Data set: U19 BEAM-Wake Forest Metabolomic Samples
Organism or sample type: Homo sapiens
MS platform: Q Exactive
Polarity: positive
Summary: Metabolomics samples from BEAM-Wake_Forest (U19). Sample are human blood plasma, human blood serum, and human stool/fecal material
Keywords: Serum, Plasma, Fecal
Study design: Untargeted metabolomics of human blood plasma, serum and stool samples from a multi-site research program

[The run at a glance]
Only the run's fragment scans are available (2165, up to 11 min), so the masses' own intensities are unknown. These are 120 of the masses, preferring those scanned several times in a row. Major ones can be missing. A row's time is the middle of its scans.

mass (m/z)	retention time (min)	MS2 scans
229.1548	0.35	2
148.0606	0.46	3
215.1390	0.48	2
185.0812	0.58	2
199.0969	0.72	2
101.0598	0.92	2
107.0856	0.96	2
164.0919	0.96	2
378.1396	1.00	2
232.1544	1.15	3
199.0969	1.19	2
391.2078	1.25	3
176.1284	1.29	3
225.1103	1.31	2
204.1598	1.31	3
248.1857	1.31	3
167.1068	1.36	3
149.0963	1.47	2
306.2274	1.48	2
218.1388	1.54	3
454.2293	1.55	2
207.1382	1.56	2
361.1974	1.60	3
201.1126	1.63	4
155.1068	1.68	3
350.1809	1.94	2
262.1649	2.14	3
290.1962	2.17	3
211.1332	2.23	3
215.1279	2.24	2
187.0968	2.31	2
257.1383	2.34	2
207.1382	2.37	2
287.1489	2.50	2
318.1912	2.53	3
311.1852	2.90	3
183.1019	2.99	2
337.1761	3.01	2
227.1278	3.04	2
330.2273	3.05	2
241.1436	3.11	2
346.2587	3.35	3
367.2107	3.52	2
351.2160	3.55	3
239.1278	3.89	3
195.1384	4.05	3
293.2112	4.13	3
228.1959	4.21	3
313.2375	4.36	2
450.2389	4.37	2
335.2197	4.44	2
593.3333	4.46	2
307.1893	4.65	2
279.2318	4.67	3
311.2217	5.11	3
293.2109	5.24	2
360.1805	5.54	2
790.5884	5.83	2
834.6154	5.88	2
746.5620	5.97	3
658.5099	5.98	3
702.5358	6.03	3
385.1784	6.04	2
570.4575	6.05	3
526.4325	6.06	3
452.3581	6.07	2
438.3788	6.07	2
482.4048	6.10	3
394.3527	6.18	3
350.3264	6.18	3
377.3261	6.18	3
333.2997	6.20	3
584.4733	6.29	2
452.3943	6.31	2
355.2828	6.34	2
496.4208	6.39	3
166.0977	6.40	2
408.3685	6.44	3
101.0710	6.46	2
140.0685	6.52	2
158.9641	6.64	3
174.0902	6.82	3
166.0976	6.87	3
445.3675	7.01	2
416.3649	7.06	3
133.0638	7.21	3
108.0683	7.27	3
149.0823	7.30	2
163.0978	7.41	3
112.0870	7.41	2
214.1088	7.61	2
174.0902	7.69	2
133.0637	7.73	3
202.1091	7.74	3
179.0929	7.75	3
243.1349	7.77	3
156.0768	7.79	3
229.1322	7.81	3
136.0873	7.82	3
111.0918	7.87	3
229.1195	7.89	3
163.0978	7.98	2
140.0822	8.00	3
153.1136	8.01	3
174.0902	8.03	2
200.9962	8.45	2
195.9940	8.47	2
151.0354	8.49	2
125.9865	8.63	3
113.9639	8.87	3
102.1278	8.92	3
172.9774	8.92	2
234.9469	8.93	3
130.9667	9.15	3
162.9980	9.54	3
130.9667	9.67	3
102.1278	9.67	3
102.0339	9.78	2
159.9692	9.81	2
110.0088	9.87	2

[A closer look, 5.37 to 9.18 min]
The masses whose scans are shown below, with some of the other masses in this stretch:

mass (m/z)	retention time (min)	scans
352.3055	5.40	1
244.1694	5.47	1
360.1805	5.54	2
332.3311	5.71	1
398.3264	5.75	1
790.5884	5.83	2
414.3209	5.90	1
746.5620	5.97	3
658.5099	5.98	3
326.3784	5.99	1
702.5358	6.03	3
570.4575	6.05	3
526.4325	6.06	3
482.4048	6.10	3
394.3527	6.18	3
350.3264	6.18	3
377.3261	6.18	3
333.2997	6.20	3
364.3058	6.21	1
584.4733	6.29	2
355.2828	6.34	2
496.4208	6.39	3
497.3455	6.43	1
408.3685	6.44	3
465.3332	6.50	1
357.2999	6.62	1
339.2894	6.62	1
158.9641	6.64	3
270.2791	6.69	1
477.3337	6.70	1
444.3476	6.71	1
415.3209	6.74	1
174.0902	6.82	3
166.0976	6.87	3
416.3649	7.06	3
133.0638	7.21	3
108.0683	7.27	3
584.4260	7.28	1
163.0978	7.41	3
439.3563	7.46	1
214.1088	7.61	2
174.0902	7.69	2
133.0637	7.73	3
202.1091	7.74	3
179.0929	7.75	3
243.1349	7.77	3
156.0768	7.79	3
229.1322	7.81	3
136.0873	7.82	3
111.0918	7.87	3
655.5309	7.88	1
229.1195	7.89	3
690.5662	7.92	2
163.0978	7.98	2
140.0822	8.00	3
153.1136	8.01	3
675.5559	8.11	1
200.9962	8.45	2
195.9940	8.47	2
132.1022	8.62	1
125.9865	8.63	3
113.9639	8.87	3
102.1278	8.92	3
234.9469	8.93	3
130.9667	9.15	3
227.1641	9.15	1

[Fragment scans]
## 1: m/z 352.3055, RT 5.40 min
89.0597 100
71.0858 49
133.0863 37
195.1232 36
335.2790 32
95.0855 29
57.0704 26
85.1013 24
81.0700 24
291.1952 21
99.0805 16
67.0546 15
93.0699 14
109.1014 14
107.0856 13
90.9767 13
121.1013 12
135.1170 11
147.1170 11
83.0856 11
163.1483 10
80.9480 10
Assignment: Ion C18H42NO5+, likely [M+NH4]+ of C18H38O5; structure open. Estimated probability 0.96. Class: Organooxygen compounds.
Peak assignments: 57.0704: C4H9+; 67.0546: C5H7+; 71.0858: C5H11+; 81.0700: C6H9+; 83.0856: C6H11+; 85.1013: C6H13+; 93.0699: C7H9+; 95.0855: C7H11+; 99.0805: C6H11O+; 107.0856: C8H11+; 109.1014: C8H13+; 121.1013: C9H13+; 135.1170: C10H15+; 147.1170: C11H15+; 163.1483: C12H19+; 195.1232: C8H19O5+; 335.2790: C18H39O5+ (loss of NH3)
Chance of each structure for C18H38O5 [M+NH4]+: 0.44 2-[2-[2-(2-decoxyethoxy)ethoxy]ethoxy]ethanol, CCCCCCCCCCOCCOCCOCCOCCO; 0.04 2-[2-[2-[2-(8-methylnonoxy)ethoxy]ethoxy]ethoxy]ethanol, CC(C)CCCCCCCOCCOCCOCCOCCO; 0.52 none of these

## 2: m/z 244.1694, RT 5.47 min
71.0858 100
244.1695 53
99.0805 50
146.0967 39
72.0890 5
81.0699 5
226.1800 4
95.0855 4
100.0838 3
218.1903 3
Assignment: Ion C16H22NO+, likely [M+H]+ of C16H21NO; structure open. Estimated probability 0.98. Class: Indoles and derivatives.
Peak assignments: 71.0858: C5H11+; 81.0699: C6H9+; 99.0805: C6H11O+; 146.0967: C10H12N+ (loss of C6H10O); 244.1695: C16H22NO+ precursor

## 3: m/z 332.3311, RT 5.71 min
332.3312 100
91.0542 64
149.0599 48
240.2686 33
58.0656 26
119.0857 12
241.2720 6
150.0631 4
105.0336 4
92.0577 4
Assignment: Composition C23H42N+; not identified further. Estimated probability 1.00. Class: Benzene and substituted derivatives.
Peak assignments: 58.0656: C3H8N+; 91.0542: C7H7+; 119.0857: C9H11+; 240.2686: C16H34N+ (loss of C7H8); 332.3312: C23H42N+ precursor

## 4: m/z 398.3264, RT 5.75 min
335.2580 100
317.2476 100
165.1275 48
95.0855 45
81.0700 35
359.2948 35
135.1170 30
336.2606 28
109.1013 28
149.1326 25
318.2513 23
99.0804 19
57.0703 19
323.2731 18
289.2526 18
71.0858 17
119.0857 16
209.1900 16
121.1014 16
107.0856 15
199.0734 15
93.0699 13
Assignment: Ion C23H44NO4+, likely [M+NH4]+ of C23H40O4; structure open. Estimated probability 0.97.
Peak assignments: 57.0703: C4H9+; 71.0858: C5H11+; 81.0700: C6H9+; 93.0699: C7H9+; 95.0855: C7H11+; 99.0804: C6H11O+; 107.0856: C8H11+; 109.1013: C8H13+; 119.0857: C9H11+; 121.1014: C9H13+; 135.1170: C10H15+; 149.1326: C11H17+; 165.1275: C11H17O+; 209.1900: C14H25O+; 289.2526: C20H33O+; 317.2476: C21H33O2+; 335.2580: C21H35O3+

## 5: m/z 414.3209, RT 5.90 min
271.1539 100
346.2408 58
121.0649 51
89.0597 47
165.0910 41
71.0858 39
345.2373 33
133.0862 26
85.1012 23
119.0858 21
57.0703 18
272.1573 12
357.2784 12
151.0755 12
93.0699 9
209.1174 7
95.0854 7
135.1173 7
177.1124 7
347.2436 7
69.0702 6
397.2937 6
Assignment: Ion C23H44NO5+, likely [M+NH4]+ of C23H40O5; structure open. Estimated probability 0.97.
Peak assignments: 57.0703: C4H9+; 69.0702: C5H9+; 71.0858: C5H11+; 85.1012: C6H13+; 93.0699: C7H9+; 95.0854: C7H11+; 119.0858: C9H11+; 121.0649: C8H9O+; 135.1173: C10H15+; 151.0755: C9H11O2+; 165.0910: C10H13O2+; 209.1174: C12H17O3+; 271.1539: C14H23O5+
Chance of each structure for C23H40O5 [M+NH4]+: 0.06 nonoxynol 4, CCCCCCCCCc1ccc(OCCOCCOCCOCCO)cc1; 0.04 CCCCCCC(C)(C)c1ccc(OCCOCCOCCOCCO)cc1; 0.90 none of these

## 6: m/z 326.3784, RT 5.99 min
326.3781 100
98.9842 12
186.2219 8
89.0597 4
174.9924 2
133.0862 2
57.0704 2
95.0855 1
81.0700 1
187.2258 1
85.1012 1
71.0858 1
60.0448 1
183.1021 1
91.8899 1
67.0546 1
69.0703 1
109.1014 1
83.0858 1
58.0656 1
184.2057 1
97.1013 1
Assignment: Composition C22H48N+; not identified further.

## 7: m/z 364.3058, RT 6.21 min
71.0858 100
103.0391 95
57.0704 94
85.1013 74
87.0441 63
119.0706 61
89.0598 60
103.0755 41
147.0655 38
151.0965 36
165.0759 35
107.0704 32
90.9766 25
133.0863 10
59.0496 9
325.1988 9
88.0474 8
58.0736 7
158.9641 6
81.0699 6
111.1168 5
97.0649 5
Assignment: Ion C19H42NO5+, likely [M+NH4]+ of C19H38O5; structure open. Estimated probability 0.96.
Peak assignments: 57.0704: C4H9+; 59.0496: C3H7O+; 71.0858: C5H11+; 81.0699: C6H9+; 85.1013: C6H13+; 87.0441: C4H7O2+; 97.0649: C6H9O+; 103.0391: C4H7O3+; 103.0755: C5H11O2+; 107.0704: C4H11O3+; 111.1168: C8H15+; 119.0706: C5H11O3+; 147.0655: C6H11O4+; 151.0965: C6H15O4+; 165.0759: C6H13O5+
Chance of each structure for C19H38O5 [M+NH4]+: 0.36 2-[2-(2-tridecoxyethoxy)ethoxy]acetic acid, CCCCCCCCCCCCCOCCOCCOCC(=O)O; 0.64 none of these

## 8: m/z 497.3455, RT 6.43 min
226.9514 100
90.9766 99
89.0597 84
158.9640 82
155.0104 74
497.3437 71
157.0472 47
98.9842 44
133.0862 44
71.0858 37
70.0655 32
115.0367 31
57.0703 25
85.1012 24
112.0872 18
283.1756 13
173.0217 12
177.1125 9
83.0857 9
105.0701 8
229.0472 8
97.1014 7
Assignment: Small ions: 133.0862 C6H13O3+, 112.0872 C5H10N3+, 105.0701 C8H9+, 97.1014 C7H13+, 89.0597 C4H9O2+, 85.1012 C6H13+, 83.0857 C6H11+, 71.0858 C5H11+, 70.0655 C4H8N+, 57.0703 C4H9+.

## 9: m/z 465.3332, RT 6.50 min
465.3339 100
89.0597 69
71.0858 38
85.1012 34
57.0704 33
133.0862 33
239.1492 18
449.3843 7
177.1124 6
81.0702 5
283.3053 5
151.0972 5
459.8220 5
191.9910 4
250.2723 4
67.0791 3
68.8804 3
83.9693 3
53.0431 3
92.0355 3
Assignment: Composition C29H46NaO3+; not identified further. Another ion of the same compound would help confirm this. Estimated probability 0.93.
Peak assignments: 57.0704: C4H9+; 71.0858: C5H11+; 81.0702: C6H9+; 85.1012: C6H13+; 465.3339: C29H46NaO3+ precursor

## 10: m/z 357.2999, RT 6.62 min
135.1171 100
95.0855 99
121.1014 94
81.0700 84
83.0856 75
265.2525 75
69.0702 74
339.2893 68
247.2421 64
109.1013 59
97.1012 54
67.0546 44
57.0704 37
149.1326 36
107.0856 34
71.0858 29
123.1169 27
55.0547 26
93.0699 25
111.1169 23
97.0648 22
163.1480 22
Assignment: Lipid MG 18:1 (C21H40O4, [M+H]+); chains and positions are not fixed. Estimated probability 0.97.
Peak assignments: 55.0547: C4H7+; 57.0704: C4H9+; 67.0546: C5H7+; 69.0702: C5H9+; 71.0858: C5H11+; 81.0700: C6H9+; 83.0856: C6H11+; 93.0699: C7H9+; 95.0855: C7H11+; 97.0648: C6H9O+; 97.1012: C7H13+; 107.0856: C8H11+; 109.1013: C8H13+; 111.1169: C8H15+; 121.1014: C9H13+; 123.1169: C9H15+; 135.1171: C10H15+; 149.1326: C11H17+; 163.1480: C12H19+; 247.2421: C18H31+; 265.2525: C18H33O+ (loss of C3H8O3); 339.2893: C21H39O3+ (loss of H2O)

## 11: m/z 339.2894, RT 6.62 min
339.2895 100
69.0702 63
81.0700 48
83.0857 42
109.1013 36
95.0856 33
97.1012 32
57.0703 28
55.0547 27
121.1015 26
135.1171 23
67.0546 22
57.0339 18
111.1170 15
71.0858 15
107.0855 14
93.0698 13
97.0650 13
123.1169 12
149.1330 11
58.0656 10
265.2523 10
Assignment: Elutes with scan 10, and together they fit one molecule, C21H40O4, as [M+H]+ there and [M+H-H2O]+ here. So this ion is probably C21H39O3+.
Peak assignments: 55.0547: C4H7+; 57.0339: C3H5O+; 57.0703: C4H9+; 67.0546: C5H7+; 69.0702: C5H9+; 71.0858: C5H11+; 81.0700: C6H9+; 83.0857: C6H11+; 93.0698: C7H9+; 95.0856: C7H11+; 97.0650: C6H9O+; 97.1012: C7H13+; 107.0855: C8H11+; 109.1013: C8H13+; 111.1170: C8H15+; 121.1015: C9H13+; 123.1169: C9H15+; 135.1171: C10H15+; 149.1330: C11H17+; 265.2523: C18H33O+ (loss of C3H6O2); 339.2895: C21H39O3+ precursor

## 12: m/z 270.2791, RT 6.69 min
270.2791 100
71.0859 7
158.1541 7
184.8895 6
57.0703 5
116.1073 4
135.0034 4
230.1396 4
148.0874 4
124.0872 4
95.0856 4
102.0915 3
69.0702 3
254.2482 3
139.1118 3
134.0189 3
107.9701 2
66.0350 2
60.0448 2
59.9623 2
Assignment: Composition C17H36NO+; not identified further. Estimated probability 0.92.
Peak assignments: 57.0703: C4H9+; 60.0448: C2H6NO+; 69.0702: C5H9+; 71.0859: C5H11+; 95.0856: C7H11+; 102.0915: C5H12NO+; 116.1073: C6H14NO+; 139.1118: C9H15O+; 158.1541: C9H20NO+; 254.2482: C16H32NO+ (loss of CH4); 270.2791: C17H36NO+ precursor
Chance of each structure for C17H35NO [M+H]+: 0.16 Capsi-amide, CC(=O)NCCCCCCCCCCCCC(C)C; 0.07 7-methyl-N-octyloctanamide, CCCCCCCCNC(=O)CCCCCC(C)C; 0.06 N-Methyl hexadecanamide, CCCCCCCCCCCCCCCC(=O)NC; 0.04 N-octylnonanamide, CCCCCCCCNC(=O)CCCCCCCC; 0.67 none of these

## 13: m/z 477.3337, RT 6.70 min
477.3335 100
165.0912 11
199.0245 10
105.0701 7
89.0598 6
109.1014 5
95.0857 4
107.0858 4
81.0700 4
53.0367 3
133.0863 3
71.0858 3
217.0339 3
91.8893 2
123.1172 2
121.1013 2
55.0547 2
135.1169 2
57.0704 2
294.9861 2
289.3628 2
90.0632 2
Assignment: Composition C30H46NaO3+; not identified further. Another ion of the same compound would help confirm this. Estimated probability 0.95.
Peak assignments: 55.0547: C4H7+; 57.0704: C4H9+; 71.0858: C5H11+; 81.0700: C6H9+; 95.0857: C7H11+; 105.0701: C8H9+; 107.0858: C8H11+; 109.1014: C8H13+; 121.1013: C9H13+; 123.1172: C9H15+; 135.1169: C10H15+; 165.0912: C10H13O2+; 477.3335: C30H46NaO3+ precursor

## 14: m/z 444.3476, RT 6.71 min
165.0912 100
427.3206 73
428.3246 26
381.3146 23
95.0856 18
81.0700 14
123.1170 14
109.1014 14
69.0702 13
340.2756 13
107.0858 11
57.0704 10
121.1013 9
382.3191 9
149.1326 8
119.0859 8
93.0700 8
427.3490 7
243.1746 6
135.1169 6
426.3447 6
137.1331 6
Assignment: Ion formula probably C28H46NO3+. Another ion of the same compound would help confirm this. Estimated probability 0.64.
Peak assignments: 57.0704: C4H9+; 69.0702: C5H9+; 81.0700: C6H9+; 93.0700: C7H9+; 95.0856: C7H11+; 107.0858: C8H11+; 109.1014: C8H13+; 119.0859: C9H11+; 121.1013: C9H13+; 123.1170: C9H15+; 135.1169: C10H15+; 137.1331: C10H17+; 149.1326: C11H17+; 165.0912: C10H13O2+; 243.1746: C17H23O+; 340.2756: C24H36O+•; 381.3146: C27H41O+ (loss of CH5NO2); 427.3206: C28H43O3+ (loss of NH3)

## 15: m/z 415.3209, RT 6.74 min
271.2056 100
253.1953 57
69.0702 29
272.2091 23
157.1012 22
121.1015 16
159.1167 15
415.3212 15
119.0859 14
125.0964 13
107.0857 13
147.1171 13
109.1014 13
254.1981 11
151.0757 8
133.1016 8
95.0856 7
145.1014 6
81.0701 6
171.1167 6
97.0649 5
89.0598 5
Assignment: Tentative: diosgenin (C27H42O3, [M+H]+), C1C2OC3(CCC(C)CO3)C(C)C2C2(C)CCC3C(CC=C4CC(O)CCC43C)C12, or a close isomer. (Lipids and lipid-like molecules > Prenol lipids).
Peak assignments: 69.0702: C5H9+; 95.0856: C7H11+; 107.0857: C8H11+; 109.1014: C8H13+; 121.1015: C9H13+; 133.1016: C10H13+; 145.1014: C11H13+; 147.1171: C11H15+; 157.1012: C12H13+; 159.1167: C12H15+; 171.1167: C13H15+; 253.1953: C19H25+; 271.2056: C19H27O+; 415.3212: C27H43O3+ precursor

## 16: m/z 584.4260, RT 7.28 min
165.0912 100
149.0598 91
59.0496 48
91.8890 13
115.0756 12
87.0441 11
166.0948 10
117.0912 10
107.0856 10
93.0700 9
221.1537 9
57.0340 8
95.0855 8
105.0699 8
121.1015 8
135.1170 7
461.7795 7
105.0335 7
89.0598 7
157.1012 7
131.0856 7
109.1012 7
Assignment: Small ions: 165.0912 C10H13O2+, 157.1012 C12H13+, 135.1170 C10H15+, 131.0856 C10H11+, 121.1015 C9H13+, 117.0912 C6H13O2+, 115.0756 C6H11O2+, 109.1012 C8H13+, 107.0856 C8H11+, 105.0699 C8H9+, 95.0855 C7H11+, 93.0700 C7H9+, 89.0598 C4H9O2+, 87.0441 C4H7O2+, 59.0496 C3H7O+, 57.0340 C3H5O+.

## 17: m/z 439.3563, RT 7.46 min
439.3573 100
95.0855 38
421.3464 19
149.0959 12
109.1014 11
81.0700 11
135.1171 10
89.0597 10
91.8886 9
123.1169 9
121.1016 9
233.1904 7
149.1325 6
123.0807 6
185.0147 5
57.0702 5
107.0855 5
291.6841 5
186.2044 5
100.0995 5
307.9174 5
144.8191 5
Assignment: Ion formula probably C30H47O2+. Estimated probability 0.86.
Peak assignments: 57.0702: C4H9+; 81.0700: C6H9+; 95.0855: C7H11+; 107.0855: C8H11+; 109.1014: C8H13+; 121.1016: C9H13+; 123.0807: C8H11O+; 123.1169: C9H15+; 135.1171: C10H15+; 149.0959: C10H13O+; 149.1325: C11H17+; 233.1904: C16H25O+; 421.3464: C30H45O+ (loss of H2O); 439.3573: C30H47O2+ precursor

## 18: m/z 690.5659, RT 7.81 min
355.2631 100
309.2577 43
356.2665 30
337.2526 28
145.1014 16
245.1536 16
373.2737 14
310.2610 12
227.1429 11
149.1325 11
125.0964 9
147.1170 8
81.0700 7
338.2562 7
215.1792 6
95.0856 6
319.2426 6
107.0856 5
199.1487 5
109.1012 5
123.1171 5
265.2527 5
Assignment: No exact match. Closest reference: *OC1CCC2(C)C(CCC3C2CC(=O)C2(C)C(C(C)CCC(=O)O)CCC32)C1 with * = one 18:1 acyl chain ([M+NH4]+ 672.5562), shifted by +18.0106 (+H2O). Ion formula C42H76NO6+. Treat the relationship as a lead only.
Peak assignments: 81.0700: C6H9+; 95.0856: C7H11+; 107.0856: C8H11+; 109.1012: C8H13+; 123.1171: C9H15+; 125.0964: C8H13O+; 145.1014: C11H13+; 147.1170: C11H15+; 149.1325: C11H17+; 199.1487: C15H19+; 215.1792: C16H23+; 227.1429: C16H19O+; 245.1536: C16H21O2+; 309.2577: C23H33+; 319.2426: C24H31+; 337.2526: C24H33O+; 355.2631: C24H35O2+; 373.2737: C24H37O3+

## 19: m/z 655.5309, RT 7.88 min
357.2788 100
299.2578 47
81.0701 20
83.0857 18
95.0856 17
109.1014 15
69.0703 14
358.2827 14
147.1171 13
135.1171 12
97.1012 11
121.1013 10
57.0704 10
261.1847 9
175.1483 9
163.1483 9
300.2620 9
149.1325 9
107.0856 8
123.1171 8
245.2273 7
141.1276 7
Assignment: Ranked ion formulas (unconfirmed): C42H71O5+, score 0.52. Assuming C42H71O5+: assigned ions: 357.2788 C24H37O2+, 299.2578 C18H35O3+, 261.1847 C17H25O2+, 245.2273 C18H29+, 175.1483 C13H19+, 163.1483 C12H19+, 149.1325 C11H17+, 147.1171 C11H15+, 141.1276 C9H17O+, 135.1171 C10H15+, 123.1171 C9H15+, 121.1013 C9H13+, 109.1014 C8H13+, 107.0856 C8H11+, 97.1012 C7H13+, 95.0856 C7H11+, 83.0857 C6H11+, 81.0701 C6H9+, 69.0703 C5H9+, 57.0704 C4H9+.

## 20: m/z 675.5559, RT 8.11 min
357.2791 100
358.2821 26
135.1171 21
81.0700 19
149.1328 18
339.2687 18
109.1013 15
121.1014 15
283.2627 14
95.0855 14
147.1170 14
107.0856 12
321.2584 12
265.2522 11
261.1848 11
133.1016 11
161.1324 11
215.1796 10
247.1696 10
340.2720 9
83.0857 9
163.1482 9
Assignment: Composition C42H75O6+; not identified further. Estimated probability 0.90. Class: Steroids and steroid derivatives.
Peak assignments: 81.0700: C6H9+; 83.0857: C6H11+; 95.0855: C7H11+; 107.0856: C8H11+; 109.1013: C8H13+; 121.1014: C9H13+; 133.1016: C10H13+; 135.1171: C10H15+; 147.1170: C11H15+; 149.1328: C11H17+; 161.1324: C12H17+; 163.1482: C12H19+; 215.1796: C16H23+; 247.1696: C16H23O2+; 261.1848: C17H25O2+; 265.2522: C18H33O+; 283.2627: C18H35O2+; 321.2584: C24H33+; 339.2687: C24H35O+; 357.2791: C24H37O2+

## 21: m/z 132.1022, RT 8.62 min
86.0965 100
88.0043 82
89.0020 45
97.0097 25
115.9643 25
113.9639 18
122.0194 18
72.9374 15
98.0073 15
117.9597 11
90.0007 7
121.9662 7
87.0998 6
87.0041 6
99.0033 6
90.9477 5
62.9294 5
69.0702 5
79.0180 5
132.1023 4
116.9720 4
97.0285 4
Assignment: Ion formula probably C6H14NO2+. A better scan would help confirm this. Much of the strong signal is not assigned to this ion.

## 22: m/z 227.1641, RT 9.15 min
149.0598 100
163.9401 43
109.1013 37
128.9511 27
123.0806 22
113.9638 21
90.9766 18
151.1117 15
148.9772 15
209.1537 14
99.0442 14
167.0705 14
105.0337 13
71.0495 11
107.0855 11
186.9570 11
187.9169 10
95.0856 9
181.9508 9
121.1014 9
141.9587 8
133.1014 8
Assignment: Ion C13H23O3+, likely [M+H]+ of C13H22O3; structure open. Much of the strong signal is not assigned to this ion.

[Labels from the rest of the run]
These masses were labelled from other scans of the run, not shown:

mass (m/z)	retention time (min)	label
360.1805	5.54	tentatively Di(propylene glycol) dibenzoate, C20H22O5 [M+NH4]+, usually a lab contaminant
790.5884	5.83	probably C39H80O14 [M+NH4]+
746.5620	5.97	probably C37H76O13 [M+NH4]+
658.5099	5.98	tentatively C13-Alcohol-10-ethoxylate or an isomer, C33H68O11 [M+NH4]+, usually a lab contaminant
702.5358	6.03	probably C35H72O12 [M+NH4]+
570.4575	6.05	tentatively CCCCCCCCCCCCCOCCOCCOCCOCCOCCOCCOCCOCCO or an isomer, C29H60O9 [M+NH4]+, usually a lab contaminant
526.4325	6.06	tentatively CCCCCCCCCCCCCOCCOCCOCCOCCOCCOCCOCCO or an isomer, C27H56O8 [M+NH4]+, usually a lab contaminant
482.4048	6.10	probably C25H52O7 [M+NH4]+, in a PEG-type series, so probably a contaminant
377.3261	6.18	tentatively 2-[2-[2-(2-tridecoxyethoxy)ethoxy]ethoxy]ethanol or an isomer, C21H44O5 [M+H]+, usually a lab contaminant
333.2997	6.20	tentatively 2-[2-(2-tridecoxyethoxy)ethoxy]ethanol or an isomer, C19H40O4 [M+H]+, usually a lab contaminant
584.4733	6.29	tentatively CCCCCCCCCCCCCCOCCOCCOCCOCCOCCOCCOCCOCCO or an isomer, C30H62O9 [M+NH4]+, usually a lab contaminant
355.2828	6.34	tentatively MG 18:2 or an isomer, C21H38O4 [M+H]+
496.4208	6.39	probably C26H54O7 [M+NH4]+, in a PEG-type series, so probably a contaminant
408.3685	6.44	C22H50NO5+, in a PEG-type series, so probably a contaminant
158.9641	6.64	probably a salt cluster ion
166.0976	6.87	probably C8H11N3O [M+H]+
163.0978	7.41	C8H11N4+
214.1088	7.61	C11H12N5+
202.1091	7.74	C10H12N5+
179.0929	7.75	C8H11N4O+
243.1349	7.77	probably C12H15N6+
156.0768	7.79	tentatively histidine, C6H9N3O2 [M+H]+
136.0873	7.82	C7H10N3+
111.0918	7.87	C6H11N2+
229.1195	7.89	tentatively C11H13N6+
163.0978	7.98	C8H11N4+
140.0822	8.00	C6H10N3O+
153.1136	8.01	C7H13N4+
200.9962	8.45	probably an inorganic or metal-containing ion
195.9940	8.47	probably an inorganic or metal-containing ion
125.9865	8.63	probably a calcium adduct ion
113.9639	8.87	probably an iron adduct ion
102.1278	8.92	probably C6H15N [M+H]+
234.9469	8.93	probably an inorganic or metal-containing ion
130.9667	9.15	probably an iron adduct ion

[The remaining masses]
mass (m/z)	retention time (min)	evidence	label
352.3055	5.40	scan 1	probably C18H38O5 [M+NH4]+
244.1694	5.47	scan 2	probably C16H21NO [M+H]+
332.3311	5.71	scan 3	C23H42N+
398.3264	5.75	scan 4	probably C23H40O4 [M+NH4]+
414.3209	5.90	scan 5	probably C23H40O5 [M+NH4]+
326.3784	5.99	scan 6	probably C22H48N+
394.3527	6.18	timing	probably [M+NH4]+ of the molecule that gives 377.3261 (C21H44O5), usually a lab contaminant
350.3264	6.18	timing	probably [M+NH4]+ of the molecule that gives 333.2997 (tentatively 2-[2-(2-tridecoxyethoxy)ethoxy]ethanol or an isomer), usually a lab contaminant
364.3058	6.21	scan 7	probably C19H38O5 [M+NH4]+, in a PEG-type series, so probably a contaminant
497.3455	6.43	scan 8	unassigned
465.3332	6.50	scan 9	probably C29H46NaO3+
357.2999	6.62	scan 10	MG 18:1, C21H40O4 [M+H]+
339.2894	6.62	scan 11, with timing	probably [M+H-H2O]+ of the molecule that gives 357.2999 (MG 18:1)
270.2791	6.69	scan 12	C17H36NO+
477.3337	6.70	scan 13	probably C30H46NaO3+
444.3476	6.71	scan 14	tentatively C28H46NO3+
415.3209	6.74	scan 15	tentatively diosgenin or an isomer, C27H42O3 [M+H]+
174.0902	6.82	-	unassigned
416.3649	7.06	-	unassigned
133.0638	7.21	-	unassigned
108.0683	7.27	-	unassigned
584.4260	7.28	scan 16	unassigned
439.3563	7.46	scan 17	tentatively C30H47O2+
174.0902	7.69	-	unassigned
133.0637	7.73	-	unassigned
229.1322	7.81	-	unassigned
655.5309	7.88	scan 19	unassigned
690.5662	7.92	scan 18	C42H76NO6+
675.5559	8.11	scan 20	C42H75O6+
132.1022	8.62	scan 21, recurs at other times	tentatively C6H14NO2+ (the spectrum may be mixed) (perhaps background, or a peak's tail)
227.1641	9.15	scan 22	probably C13H22O3 [M+H]+ (the spectrum may be mixed)

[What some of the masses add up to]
- At 6.18 min, 2 masses probably come from one molecule, tentatively 2-[2-[2-(2-tridecoxyethoxy)ethoxy]ethoxy]ethanol or an isomer (C21H44O5), usually a lab contaminant: 377.3261 [M+H]+ and 394.3527 [M+NH4]+.
- At 6.20 min, 2 masses probably come from one molecule, tentatively 2-[2-(2-tridecoxyethoxy)ethoxy]ethanol or an isomer (C19H40O4), usually a lab contaminant: 333.2997 [M+H]+ and 350.3264 [M+NH4]+.
- At 6.62 min, 2 masses probably come from one molecule, MG 18:1 (C21H40O4): 357.2999 [M+H]+ and 339.2894 [M+H-H2O]+.